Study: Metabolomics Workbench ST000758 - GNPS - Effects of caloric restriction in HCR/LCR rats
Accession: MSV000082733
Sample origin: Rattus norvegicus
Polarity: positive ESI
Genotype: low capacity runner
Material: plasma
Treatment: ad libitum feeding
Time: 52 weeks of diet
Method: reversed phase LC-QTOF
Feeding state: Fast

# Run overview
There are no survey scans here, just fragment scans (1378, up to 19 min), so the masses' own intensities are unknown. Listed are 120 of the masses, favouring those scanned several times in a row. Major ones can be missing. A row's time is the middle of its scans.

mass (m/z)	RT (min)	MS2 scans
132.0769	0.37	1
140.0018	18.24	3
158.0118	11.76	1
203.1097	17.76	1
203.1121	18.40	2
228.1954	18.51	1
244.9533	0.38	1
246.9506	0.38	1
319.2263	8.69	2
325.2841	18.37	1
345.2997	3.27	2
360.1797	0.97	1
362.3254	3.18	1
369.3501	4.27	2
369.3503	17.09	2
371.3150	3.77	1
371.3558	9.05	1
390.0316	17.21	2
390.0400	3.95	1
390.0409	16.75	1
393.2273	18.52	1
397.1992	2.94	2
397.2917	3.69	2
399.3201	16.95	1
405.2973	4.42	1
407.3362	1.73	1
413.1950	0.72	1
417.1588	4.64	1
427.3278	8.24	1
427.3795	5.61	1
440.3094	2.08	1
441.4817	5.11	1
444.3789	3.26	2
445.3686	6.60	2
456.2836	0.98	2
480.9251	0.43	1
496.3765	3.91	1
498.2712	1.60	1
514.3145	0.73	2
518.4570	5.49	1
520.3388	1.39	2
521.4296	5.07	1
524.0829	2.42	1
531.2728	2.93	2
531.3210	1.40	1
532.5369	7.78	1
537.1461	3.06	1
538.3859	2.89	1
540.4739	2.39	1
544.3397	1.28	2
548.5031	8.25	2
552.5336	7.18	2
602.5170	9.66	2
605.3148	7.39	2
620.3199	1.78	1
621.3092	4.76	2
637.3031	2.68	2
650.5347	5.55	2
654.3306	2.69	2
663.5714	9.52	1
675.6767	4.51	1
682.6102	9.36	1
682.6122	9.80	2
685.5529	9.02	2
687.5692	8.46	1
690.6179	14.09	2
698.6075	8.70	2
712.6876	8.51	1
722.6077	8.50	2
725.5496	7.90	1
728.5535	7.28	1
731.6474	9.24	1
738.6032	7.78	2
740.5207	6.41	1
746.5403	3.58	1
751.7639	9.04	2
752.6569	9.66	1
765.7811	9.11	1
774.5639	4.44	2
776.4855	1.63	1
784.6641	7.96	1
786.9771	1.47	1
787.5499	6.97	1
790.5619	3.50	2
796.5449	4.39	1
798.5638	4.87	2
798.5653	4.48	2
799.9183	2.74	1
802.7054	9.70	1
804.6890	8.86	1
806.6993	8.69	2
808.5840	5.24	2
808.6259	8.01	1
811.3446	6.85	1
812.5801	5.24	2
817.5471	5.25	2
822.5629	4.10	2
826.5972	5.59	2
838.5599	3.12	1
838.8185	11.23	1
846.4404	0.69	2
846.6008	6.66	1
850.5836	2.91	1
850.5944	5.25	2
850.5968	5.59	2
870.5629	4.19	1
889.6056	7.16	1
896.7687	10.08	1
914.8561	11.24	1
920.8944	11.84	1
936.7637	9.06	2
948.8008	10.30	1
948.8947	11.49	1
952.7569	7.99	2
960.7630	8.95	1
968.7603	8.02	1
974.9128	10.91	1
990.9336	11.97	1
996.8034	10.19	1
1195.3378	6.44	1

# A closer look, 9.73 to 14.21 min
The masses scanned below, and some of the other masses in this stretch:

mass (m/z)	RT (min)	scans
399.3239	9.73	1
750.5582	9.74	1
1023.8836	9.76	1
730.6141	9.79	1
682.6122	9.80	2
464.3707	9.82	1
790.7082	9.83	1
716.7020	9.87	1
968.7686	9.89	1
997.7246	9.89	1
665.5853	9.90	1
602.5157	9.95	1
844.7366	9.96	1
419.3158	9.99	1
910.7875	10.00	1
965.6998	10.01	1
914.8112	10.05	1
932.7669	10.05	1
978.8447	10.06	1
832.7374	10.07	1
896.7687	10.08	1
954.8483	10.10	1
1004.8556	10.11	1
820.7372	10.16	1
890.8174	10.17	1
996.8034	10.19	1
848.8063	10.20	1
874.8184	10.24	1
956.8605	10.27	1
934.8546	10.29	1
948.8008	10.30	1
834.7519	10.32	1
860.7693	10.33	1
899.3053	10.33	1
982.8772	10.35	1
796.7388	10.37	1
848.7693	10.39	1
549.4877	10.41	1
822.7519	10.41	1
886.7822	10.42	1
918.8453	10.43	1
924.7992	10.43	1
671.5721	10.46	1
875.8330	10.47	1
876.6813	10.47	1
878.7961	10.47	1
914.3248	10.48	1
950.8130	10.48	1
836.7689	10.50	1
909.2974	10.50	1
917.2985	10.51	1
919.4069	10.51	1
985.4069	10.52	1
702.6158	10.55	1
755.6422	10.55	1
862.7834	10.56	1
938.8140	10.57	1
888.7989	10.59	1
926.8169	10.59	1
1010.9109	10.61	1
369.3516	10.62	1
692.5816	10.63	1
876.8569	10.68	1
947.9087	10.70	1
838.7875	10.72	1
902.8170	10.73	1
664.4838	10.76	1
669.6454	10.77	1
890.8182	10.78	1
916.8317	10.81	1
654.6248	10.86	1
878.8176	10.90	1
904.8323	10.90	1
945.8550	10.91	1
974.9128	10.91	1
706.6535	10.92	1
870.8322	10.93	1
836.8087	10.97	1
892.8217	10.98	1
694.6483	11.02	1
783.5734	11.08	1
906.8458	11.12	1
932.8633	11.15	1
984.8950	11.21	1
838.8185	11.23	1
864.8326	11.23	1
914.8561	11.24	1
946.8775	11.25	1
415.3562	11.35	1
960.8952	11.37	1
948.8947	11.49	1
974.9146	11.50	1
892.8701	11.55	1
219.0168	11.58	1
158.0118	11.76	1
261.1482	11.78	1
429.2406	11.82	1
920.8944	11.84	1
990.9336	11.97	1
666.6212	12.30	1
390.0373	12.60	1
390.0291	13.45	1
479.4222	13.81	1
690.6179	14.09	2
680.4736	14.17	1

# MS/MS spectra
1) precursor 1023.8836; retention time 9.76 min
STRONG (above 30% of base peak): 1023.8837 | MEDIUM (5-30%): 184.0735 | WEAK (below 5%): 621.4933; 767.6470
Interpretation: Best ion formula, uncertain: C61H120N2O7P+.
Assigned peaks: 184.0735 C5H15NO4P+; 767.6470 C45H88N2O5P+; 1023.8837 C61H120N2O7P+ (precursor)

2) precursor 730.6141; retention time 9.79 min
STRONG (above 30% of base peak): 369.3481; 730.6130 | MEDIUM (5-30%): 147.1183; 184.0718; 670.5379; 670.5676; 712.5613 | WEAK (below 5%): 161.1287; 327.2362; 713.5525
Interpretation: Ion formula C49H80NO3+; adduct and structure open. This scan alone may not settle the call.

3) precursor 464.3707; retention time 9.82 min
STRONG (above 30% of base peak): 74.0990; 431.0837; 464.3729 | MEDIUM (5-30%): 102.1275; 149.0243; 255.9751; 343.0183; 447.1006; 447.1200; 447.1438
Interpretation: Best ion formula, uncertain: C28H50NO4+. This scan alone may not settle the call. Much of the strong signal is not assigned to this ion.

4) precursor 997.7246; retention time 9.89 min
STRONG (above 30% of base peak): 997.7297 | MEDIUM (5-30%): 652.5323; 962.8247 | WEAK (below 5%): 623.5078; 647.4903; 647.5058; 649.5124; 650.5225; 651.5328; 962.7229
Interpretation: Ion formula C65H98NaO6+; adduct and structure open. This ion alone may not settle the call.

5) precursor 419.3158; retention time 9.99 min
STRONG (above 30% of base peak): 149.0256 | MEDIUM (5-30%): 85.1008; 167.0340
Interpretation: C26H43O4+; most likely C26H42O4 as [M+H]+. No structure assigned.

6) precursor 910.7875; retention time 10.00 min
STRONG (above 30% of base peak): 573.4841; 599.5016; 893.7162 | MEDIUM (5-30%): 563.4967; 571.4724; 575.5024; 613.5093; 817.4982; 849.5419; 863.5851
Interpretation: Ion formula C58H104NO6+; adduct and structure open.

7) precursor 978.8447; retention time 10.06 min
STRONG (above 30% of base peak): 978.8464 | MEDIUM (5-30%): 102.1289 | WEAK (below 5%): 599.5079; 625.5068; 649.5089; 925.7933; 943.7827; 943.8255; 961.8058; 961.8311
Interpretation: Best ion formula, uncertain: C63H112NO6+. Likely class: Glycerolipids.
Assigned peaks: 599.5079 C39H67O4+; 625.5068 C40H67NO4+•; 649.5089 C42H67NO4+•; 978.8464 C63H112NO6+ (precursor)

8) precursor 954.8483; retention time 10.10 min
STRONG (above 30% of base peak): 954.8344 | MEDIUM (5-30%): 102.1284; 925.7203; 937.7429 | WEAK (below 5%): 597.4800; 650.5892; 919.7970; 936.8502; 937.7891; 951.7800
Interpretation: Best ion formula, uncertain: C61H112NO6+.
Assigned peaks: 650.5892 C44H76NO2+

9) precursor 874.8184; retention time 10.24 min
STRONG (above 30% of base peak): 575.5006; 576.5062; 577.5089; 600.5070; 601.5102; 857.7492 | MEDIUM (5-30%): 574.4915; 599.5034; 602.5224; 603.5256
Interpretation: Best ion formula, uncertain: C56H108NO5+. This ion alone may not settle the call.

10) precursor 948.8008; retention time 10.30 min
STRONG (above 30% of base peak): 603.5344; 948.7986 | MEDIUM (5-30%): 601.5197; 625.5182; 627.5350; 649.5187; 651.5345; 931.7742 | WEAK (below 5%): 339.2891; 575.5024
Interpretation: Lipid: TG 58:8 (C61H102O6, [M+NH4]+). Sum composition; the individual chains are not resolved.
Assigned peaks: 339.2891 C21H39O3+; 575.5024 C37H67O4+; 601.5197 C39H69O4+; 603.5344 C39H71O4+; 625.5182 C41H69O4+; 627.5350 C41H71O4+; 649.5187 C43H69O4+; 651.5345 C43H71O4+; 931.7742 C61H103O6+ (NH3 lost); 948.7986 C61H106NO6+ (precursor)

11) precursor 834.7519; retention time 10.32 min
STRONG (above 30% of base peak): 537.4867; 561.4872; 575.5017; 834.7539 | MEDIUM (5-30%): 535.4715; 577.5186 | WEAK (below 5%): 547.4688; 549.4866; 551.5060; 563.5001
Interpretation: triacylglycerol; TG 49:2; C52H96O6; [M+NH4]+. Only the total of carbons and double bonds is known.
Assigned peaks: 535.4715 C34H63O4+; 537.4867 C34H65O4+; 549.4866 C35H65O4+; 551.5060 C35H67O4+; 561.4872 C36H65O4+; 575.5017 C37H67O4+; 577.5186 C37H69O4+; 834.7539 C52H100NO6+ (precursor)

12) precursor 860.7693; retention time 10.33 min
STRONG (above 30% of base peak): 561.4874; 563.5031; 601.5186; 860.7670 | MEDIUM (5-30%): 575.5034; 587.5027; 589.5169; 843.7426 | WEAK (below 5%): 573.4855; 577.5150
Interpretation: Lipid: TG 51:3 (C54H98O6, [M+NH4]+).
Assigned peaks: 561.4874 C36H65O4+; 563.5031 C36H67O4+; 573.4855 C37H65O4+; 575.5034 C37H67O4+; 587.5027 C38H67O4+; 589.5169 C38H69O4+; 601.5186 C39H69O4+; 843.7426 C54H99O6+ (NH3 lost); 860.7670 C54H102NO6+ (precursor)

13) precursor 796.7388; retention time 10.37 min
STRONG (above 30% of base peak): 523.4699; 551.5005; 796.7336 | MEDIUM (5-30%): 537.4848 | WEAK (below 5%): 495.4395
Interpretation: Level 3: TG 46:0 | C49H94O6 | [M+NH4]+. Only the total of carbons and double bonds is known.
Assigned peaks: 495.4395 C31H59O4+; 523.4699 C33H63O4+; 796.7336 C49H98NO6+ (precursor)

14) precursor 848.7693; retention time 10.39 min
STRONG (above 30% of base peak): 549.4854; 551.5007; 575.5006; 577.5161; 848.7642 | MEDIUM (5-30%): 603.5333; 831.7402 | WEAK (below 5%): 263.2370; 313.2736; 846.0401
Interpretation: Level 3: TG 50:2 | C53H98O6 | [M+NH4]+. Only the total of carbons and double bonds is known.
Assigned peaks: 263.2370 C18H31O+; 549.4854 C35H65O4+; 603.5333 C39H71O4+; 831.7402 C53H99O6+ (NH3 lost); 848.7642 C53H102NO6+ (precursor)

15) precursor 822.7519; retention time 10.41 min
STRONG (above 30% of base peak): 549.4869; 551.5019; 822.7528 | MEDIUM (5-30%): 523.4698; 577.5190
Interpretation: Lipid: TG 48:1 (C51H96O6, [M+NH4]+).
Assigned peaks: 523.4698 C33H63O4+; 549.4869 C35H65O4+; 551.5019 C35H67O4+; 577.5190 C37H69O4+; 822.7528 C51H100NO6+ (precursor)

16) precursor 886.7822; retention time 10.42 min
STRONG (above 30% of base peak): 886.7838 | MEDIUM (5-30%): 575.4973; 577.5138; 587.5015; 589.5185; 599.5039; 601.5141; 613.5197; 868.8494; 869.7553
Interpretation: triacylglycerol; TG 53:4; C56H100O6; [M+NH4]+.
Assigned peaks: 587.5015 C38H67O4+; 589.5185 C38H69O4+; 599.5039 C39H67O4+; 613.5197 C40H69O4+; 869.7553 C56H101O6+ (NH3 lost); 886.7838 C56H104NO6+ (precursor)

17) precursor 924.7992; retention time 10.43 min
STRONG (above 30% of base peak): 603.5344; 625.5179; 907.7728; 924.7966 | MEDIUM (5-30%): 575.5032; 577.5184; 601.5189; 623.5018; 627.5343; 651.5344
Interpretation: Level 3: TG 56:6 | C59H102O6 | [M+NH4]+. Sum composition; the individual chains are not resolved.
Assigned peaks: 575.5032 C37H67O4+; 577.5184 C37H69O4+; 601.5189 C39H69O4+; 603.5344 C39H71O4+; 623.5018 C41H67O4+; 625.5179 C41H69O4+; 627.5343 C41H71O4+; 651.5344 C43H71O4+; 907.7728 C59H103O6+ (NH3 lost); 924.7966 C59H106NO6+ (precursor)

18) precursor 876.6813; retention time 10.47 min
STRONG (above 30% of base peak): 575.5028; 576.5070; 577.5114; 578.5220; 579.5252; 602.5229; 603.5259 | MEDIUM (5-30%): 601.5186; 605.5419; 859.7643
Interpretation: Best ion formula, uncertain: C50H96NNaO7P+. This spectrum alone may not be enough to confirm it.

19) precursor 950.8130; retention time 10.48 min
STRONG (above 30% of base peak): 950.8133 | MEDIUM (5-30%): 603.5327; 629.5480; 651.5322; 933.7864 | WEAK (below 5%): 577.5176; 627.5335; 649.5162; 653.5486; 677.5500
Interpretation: Lipid: TG 58:7 (C61H104O6, [M+NH4]+). Only the total of carbons and double bonds is known.
Assigned peaks: 577.5176 C37H69O4+; 603.5327 C39H71O4+; 627.5335 C41H71O4+; 629.5480 C41H73O4+; 649.5162 C43H69O4+; 651.5322 C43H71O4+; 653.5486 C43H73O4+; 677.5500 C45H73O4+; 933.7864 C61H105O6+ (NH3 lost); 950.8133 C61H108NO6+ (precursor)

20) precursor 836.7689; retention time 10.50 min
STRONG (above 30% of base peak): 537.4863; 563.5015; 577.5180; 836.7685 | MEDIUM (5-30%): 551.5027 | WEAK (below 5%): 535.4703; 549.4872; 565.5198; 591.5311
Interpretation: Lipid: TG 49:1 (C52H98O6, [M+NH4]+). Only the total of carbons and double bonds is known.
Assigned peaks: 537.4863 C34H65O4+; 549.4872 C35H65O4+; 551.5027 C35H67O4+; 563.5015 C36H67O4+; 565.5198 C36H69O4+; 577.5180 C37H69O4+; 836.7685 C52H102NO6+ (precursor)

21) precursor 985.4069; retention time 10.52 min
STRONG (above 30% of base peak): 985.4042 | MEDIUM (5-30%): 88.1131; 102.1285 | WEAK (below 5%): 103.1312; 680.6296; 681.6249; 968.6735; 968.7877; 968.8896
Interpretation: By mass alone: 102.1285 C6H16N+, 88.1131 C5H14N+.

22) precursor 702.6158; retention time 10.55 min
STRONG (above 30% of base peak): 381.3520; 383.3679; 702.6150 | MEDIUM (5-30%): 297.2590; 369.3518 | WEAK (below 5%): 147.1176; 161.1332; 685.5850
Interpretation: [M+NH4]+ of C48H76O2: SE 28:1/20:5, CCC=CCC=CCC=CCC=CCC=CCCCC(=O)OC1CCC2(C)C(=CCC3C2CCC2(C)C(C(C)CCC(C)C(C)C)CCC32)C1, or an isomer much like it. Likely class: Steroids and steroid derivatives.
Assigned peaks: 161.1332 C12H17+; 297.2590 C22H33+; 369.3518 C27H45+; 381.3520 C28H45+; 383.3679 C28H47+; 702.6150 C48H80NO2+ (precursor)
Candidates for C48H76O2 [M+NH4]+, with the chance of each: SE 28:1/20:5, CCC=CCC=CCC=CCC=CCC=CCCCC(=O)OC1CCC2(C)C(=CCC3C2CCC2(C)C(C(C)CCC(C)C(C)C)CCC32)C1 48%; none of these 52%

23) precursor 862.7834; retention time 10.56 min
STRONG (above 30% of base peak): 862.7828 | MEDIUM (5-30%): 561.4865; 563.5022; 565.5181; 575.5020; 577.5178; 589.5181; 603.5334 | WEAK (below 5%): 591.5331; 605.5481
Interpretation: Level 3: TG 51:2 | C54H100O6 | [M+NH4]+.
Assigned peaks: 561.4865 C36H65O4+; 563.5022 C36H67O4+; 565.5181 C36H69O4+; 575.5020 C37H67O4+; 577.5178 C37H69O4+; 589.5181 C38H69O4+; 591.5331 C38H71O4+; 603.5334 C39H71O4+; 605.5481 C39H73O4+; 862.7828 C54H104NO6+ (precursor)

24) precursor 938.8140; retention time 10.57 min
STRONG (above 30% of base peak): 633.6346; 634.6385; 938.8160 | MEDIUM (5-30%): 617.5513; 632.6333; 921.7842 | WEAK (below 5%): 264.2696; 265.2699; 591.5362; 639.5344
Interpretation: Ion formula C60H108NO6+; adduct and structure open. Likely class: Glycerolipids.
Assigned peaks: 264.2696 C18H34N+; 591.5362 C38H71O4+; 617.5513 C40H73O4+; 632.6333 C42H82NO2+; 633.6346 C46H81+; 634.6385 C46H82+•; 639.5344 C42H71O4+; 938.8160 C60H108NO6+ (precursor)

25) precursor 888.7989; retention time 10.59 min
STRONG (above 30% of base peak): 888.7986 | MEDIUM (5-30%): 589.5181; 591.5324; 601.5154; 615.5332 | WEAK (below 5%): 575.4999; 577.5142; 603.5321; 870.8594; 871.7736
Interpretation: triacylglycerol; TG 53:3; C56H102O6; [M+NH4]+.
Assigned peaks: 589.5181 C38H69O4+; 591.5324 C38H71O4+; 603.5321 C39H71O4+; 615.5332 C40H71O4+; 871.7736 C56H103O6+ (NH3 lost); 888.7986 C56H106NO6+ (precursor)

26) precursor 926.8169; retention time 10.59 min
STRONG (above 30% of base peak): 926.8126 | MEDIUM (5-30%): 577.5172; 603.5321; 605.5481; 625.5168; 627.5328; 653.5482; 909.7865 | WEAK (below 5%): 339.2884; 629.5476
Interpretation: Lipid: TG 56:5 (C59H104O6, [M+NH4]+). Only the total of carbons and double bonds is known.
Assigned peaks: 339.2884 C21H39O3+; 577.5172 C37H69O4+; 603.5321 C39H71O4+; 605.5481 C39H73O4+; 625.5168 C41H69O4+; 627.5328 C41H71O4+; 629.5476 C41H73O4+; 653.5482 C43H73O4+; 909.7865 C59H105O6+ (NH3 lost); 926.8126 C59H108NO6+ (precursor)

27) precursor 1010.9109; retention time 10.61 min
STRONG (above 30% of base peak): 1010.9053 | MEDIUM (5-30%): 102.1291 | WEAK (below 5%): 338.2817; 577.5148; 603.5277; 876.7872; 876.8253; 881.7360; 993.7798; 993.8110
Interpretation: Best ion formula, uncertain: C65H120NO6+. This scan alone may not settle the call.

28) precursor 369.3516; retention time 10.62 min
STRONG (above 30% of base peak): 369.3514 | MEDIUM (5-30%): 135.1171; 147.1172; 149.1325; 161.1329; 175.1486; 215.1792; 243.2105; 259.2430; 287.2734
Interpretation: Ion formula C27H45+; adduct and structure open. Likely class: Steroids and steroid derivatives.
Assigned peaks: 135.1171 C10H15+; 147.1172 C11H15+; 149.1325 C11H17+; 161.1329 C12H17+; 175.1486 C13H19+ (C14H26 lost); 215.1792 C16H23+ (C11H22 lost); 243.2105 C18H27+ (C9H18 lost); 259.2430 C19H31+ (C8H14 lost); 287.2734 C21H35+ (C6H10 lost); 369.3514 C27H45+ (precursor)

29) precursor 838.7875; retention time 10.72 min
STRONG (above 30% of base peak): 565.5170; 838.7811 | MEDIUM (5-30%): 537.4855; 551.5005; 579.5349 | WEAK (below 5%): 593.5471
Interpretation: Level 3: TG 49:0 | C52H100O6 | [M+NH4]+.
Assigned peaks: 537.4855 C34H65O4+; 565.5170 C36H69O4+; 579.5349 C37H71O4+; 838.7811 C52H104NO6+ (precursor)

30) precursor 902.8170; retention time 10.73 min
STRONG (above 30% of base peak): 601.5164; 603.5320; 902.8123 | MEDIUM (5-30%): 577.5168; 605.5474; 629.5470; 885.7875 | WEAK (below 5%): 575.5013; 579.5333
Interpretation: [M+NH4]+ of TG 54:3, C57H104O6 (rule-based lipid annotation). Only the total of carbons and double bonds is known.
Assigned peaks: 575.5013 C37H67O4+; 577.5168 C37H69O4+; 579.5333 C37H71O4+; 601.5164 C39H69O4+; 603.5320 C39H71O4+; 885.7875 C57H105O6+ (NH3 lost); 902.8123 C57H108NO6+ (precursor)

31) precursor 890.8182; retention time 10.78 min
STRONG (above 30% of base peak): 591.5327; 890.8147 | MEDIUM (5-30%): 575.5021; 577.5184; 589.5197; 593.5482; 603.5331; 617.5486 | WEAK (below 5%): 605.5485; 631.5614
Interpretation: [M+NH4]+ of TG 53:2, C56H104O6 (rule-based lipid annotation). Sum composition; the individual chains are not resolved.
Assigned peaks: 575.5021 C37H67O4+; 577.5184 C37H69O4+; 589.5197 C38H69O4+; 591.5327 C38H71O4+; 593.5482 C38H73O4+; 603.5331 C39H71O4+; 605.5485 C39H73O4+; 617.5486 C40H73O4+; 890.8147 C56H108NO6+ (precursor)

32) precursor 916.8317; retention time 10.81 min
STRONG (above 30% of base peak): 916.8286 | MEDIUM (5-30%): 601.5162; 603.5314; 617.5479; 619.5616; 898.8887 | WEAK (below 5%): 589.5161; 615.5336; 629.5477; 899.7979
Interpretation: [M+NH4]+ of TG 55:3, C58H106O6 (rule-based lipid annotation). Sum composition; the individual chains are not resolved.
Assigned peaks: 601.5162 C39H69O4+; 615.5336 C40H71O4+; 617.5479 C40H73O4+; 629.5477 C41H73O4+; 916.8286 C58H110NO6+ (precursor)

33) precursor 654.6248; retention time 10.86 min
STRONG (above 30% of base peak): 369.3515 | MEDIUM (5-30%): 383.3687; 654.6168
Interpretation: Tentative formulas, best first: C43H80N3O+ 0.25.

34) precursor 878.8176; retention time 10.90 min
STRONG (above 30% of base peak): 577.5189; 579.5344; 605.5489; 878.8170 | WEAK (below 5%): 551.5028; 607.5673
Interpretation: [M+NH4]+ of TG 52:1, C55H104O6 (rule-based lipid annotation). Sum composition; the individual chains are not resolved.
Assigned peaks: 577.5189 C37H69O4+; 579.5344 C37H71O4+; 605.5489 C39H73O4+; 878.8170 C55H108NO6+ (precursor)

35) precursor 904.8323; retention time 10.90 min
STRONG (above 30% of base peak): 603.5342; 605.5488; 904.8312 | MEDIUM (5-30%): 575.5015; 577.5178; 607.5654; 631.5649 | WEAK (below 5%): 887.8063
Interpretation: Lipid: TG 54:2 (C57H106O6, [M+NH4]+).
Assigned peaks: 575.5015 C37H67O4+; 577.5178 C37H69O4+; 603.5342 C39H71O4+; 605.5488 C39H73O4+; 607.5654 C39H75O4+; 631.5649 C41H75O4+; 887.8063 C57H107O6+ (NH3 lost); 904.8312 C57H110NO6+ (precursor)

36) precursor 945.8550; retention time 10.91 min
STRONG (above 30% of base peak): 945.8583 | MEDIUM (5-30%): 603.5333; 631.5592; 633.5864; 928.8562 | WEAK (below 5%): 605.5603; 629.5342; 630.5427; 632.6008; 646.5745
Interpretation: Best ion formula, uncertain: C59H113N2O6+. This ion alone may not settle the call.
Assigned peaks: 605.5603 C38H73N2O3+; 630.5427 C40H72NO4+; 631.5592 C36H75N2O6+; 632.6008 C41H78NO3+; 633.5864 C41H77O4+; 646.5745 C41H76NO4+; 928.8562 C59H112N2O5+•; 945.8583 C59H113N2O6+ (precursor)

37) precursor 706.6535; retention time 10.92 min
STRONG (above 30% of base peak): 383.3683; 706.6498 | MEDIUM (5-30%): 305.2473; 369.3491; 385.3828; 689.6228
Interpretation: C48H84NO2+; most likely C48H80O2 as [M+NH4]+. No structure assigned. Likely class: Steroids and steroid derivatives.
Assigned peaks: 305.2473 C20H33O2+; 383.3683 C28H47+; 385.3828 C28H49+; 689.6228 C48H81O2+ (NH3 lost); 706.6498 C48H84NO2+ (precursor)
Candidates for C48H80O2 [M+NH4]+, with the chance of each: CCCCCC=CCC=CCCCCCCCCCC(=O)OC1CCC2(C)C(=CCC3C2CCC2(C)C(C(C)C=CC(C)C(C)C)CCC32)C1 45%; CCCCCC=CCC=CCC=CCC=CCCCC(=O)OCC(C)C(C)CCC(C)C1CCC2C3CCC4CCCCC4(C)C3CCC12C 3%; none of these 52%

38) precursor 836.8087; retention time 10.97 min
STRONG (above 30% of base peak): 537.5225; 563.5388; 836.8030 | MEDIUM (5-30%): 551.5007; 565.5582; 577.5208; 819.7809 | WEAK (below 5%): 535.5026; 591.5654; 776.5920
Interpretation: Best ion formula, uncertain: C53H106NO5+.
Assigned peaks: 537.5225 C35H69O3+; 563.5388 C37H71O3+; 565.5582 C37H73O3+; 819.7809 C53H103O5+ (NH3 lost); 836.8030 C53H106NO5+ (precursor)

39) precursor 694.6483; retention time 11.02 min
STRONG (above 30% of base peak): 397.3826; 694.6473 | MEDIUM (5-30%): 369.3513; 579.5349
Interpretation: Ion formula C47H84NO2+; adduct and structure open. Likely class: Steroids and steroid derivatives.
Assigned peaks: 369.3513 C27H45+; 397.3826 C29H49+; 694.6473 C47H84NO2+ (precursor)

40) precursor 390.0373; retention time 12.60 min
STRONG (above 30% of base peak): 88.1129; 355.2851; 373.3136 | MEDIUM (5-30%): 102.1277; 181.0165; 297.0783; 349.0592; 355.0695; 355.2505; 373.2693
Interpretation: By mass alone: 102.1277 C6H16N+, 88.1129 C5H14N+.

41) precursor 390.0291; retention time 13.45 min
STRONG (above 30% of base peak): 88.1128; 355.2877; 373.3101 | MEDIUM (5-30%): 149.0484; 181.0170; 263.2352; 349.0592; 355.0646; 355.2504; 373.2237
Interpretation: By mass alone: 88.1128 C5H14N+.

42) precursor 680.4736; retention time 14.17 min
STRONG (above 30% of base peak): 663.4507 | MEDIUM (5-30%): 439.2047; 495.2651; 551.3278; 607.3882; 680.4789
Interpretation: [M+NH4]+ of C42H63O4P; probably Tris(2,4-di-tert-butylphenyl)phosphate, CC(C)(C)c1ccc(OP(=O)(Oc2ccc(C(C)(C)C)cc2C(C)(C)C)Oc2ccc(C(C)(C)C)cc2C(C)(C)C)c(C(C)(C)C)c1 or a near isomer.
Assigned peaks: 439.2047 C26H32O4P+; 495.2651 C30H40O4P+ (C12H27N lost); 551.3278 C34H48O4P+ (C8H19N lost); 607.3882 C38H56O4P+ (C4H11N lost); 663.4507 C42H64O4P+ (NH3 lost); 680.4789 C42H67NO4P+ (precursor)
Candidates for C42H63O4P [M+NH4]+, with the chance of each: Tris(2,4-di-tert-butylphenyl)phosphate, CC(C)(C)c1ccc(OP(=O)(Oc2ccc(C(C)(C)C)cc2C(C)(C)C)Oc2ccc(C(C)(C)C)cc2C(C)(C)C)c(C(C)(C)C)c1 36%; tris(3,5-ditert-butylphenyl) phosphate, CC(C)(C)c1cc(OP(=O)(Oc2cc(C(C)(C)C)cc(C(C)(C)C)c2)Oc2cc(C(C)(C)C)cc(C(C)(C)C)c2)cc(C(C)(C)C)c1 4%; none of these 60%

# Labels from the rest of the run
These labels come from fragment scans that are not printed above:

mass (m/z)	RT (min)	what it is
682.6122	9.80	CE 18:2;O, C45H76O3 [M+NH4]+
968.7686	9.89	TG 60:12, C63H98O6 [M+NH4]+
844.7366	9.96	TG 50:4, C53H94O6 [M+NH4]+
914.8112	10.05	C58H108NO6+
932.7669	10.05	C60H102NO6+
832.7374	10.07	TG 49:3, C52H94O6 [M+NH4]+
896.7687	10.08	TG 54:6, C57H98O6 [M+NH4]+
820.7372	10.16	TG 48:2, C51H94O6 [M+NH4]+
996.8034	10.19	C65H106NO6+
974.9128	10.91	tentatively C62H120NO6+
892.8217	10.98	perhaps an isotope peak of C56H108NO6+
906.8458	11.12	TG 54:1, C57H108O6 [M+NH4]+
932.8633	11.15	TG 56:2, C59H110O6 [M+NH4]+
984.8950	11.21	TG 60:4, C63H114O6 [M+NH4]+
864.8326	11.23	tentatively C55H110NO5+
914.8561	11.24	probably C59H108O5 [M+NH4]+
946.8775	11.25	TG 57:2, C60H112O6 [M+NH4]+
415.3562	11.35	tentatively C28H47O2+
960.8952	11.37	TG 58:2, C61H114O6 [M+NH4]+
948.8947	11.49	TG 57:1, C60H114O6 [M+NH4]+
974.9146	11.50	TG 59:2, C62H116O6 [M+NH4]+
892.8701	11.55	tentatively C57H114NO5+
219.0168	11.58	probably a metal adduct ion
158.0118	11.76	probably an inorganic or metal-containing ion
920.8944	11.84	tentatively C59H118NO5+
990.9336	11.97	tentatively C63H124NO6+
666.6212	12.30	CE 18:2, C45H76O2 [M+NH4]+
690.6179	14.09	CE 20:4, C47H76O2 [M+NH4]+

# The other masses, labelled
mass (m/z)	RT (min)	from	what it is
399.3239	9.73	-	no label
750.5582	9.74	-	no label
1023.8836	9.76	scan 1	tentatively C61H120N2O7P+
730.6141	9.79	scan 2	probably C49H80NO3+
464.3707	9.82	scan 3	tentatively C28H50NO4+ (the spectrum may be mixed)
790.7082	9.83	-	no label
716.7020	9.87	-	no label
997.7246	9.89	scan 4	probably C65H98NaO6+
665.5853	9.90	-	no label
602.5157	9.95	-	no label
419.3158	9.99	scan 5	probably C26H42O4 [M+H]+
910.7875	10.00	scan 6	probably C58H104NO6+
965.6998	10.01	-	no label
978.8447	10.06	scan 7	tentatively C63H112NO6+
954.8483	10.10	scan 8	tentatively C61H112NO6+
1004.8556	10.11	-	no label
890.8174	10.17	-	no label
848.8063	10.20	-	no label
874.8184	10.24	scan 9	tentatively C56H108NO5+
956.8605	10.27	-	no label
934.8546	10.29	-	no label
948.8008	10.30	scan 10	TG 58:8, C61H102O6 [M+NH4]+
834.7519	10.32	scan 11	TG 49:2, C52H96O6 [M+NH4]+
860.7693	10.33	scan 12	TG 51:3, C54H98O6 [M+NH4]+
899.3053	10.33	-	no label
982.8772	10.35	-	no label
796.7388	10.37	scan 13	TG 46:0, C49H94O6 [M+NH4]+
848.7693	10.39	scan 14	TG 50:2, C53H98O6 [M+NH4]+
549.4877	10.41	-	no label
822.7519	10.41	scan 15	TG 48:1, C51H96O6 [M+NH4]+
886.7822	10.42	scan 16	TG 53:4, C56H100O6 [M+NH4]+
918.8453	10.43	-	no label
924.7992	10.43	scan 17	TG 56:6, C59H102O6 [M+NH4]+
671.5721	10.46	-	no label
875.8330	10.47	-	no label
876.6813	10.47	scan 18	tentatively C50H96NNaO7P+
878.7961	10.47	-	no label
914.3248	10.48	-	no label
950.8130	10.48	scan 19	TG 58:7, C61H104O6 [M+NH4]+
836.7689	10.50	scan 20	TG 49:1, C52H98O6 [M+NH4]+
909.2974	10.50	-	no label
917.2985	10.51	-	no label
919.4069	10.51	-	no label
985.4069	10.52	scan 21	no label
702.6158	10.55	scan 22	SE 28:1/20:5 or an isomer, C48H76O2 [M+NH4]+
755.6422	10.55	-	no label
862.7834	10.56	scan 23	TG 51:2, C54H100O6 [M+NH4]+
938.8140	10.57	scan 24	C60H108NO6+
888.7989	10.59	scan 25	TG 53:3, C56H102O6 [M+NH4]+
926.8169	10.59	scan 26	TG 56:5, C59H104O6 [M+NH4]+
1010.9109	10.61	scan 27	tentatively C65H120NO6+
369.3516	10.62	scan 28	C27H45+
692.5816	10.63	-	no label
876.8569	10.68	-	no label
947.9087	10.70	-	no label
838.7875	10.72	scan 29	TG 49:0, C52H100O6 [M+NH4]+
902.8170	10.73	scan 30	TG 54:3, C57H104O6 [M+NH4]+
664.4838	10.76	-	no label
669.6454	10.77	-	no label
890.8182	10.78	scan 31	TG 53:2, C56H104O6 [M+NH4]+
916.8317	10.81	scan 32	TG 55:3, C58H106O6 [M+NH4]+
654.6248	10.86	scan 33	no label
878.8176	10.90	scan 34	TG 52:1, C55H104O6 [M+NH4]+
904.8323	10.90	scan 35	TG 54:2, C57H106O6 [M+NH4]+
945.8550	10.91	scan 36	tentatively C59H113N2O6+
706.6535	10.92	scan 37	probably C48H80O2 [M+NH4]+
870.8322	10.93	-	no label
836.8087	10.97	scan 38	tentatively C53H106NO5+
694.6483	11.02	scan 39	C47H84NO2+
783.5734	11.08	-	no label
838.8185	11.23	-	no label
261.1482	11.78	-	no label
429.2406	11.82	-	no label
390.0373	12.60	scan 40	no label
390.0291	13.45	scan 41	no label
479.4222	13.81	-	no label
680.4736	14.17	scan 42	likely Tris(2,4-di-tert-butylphenyl)phosphate or an isomer, C42H63O4P [M+NH4]+, usually a lab contaminant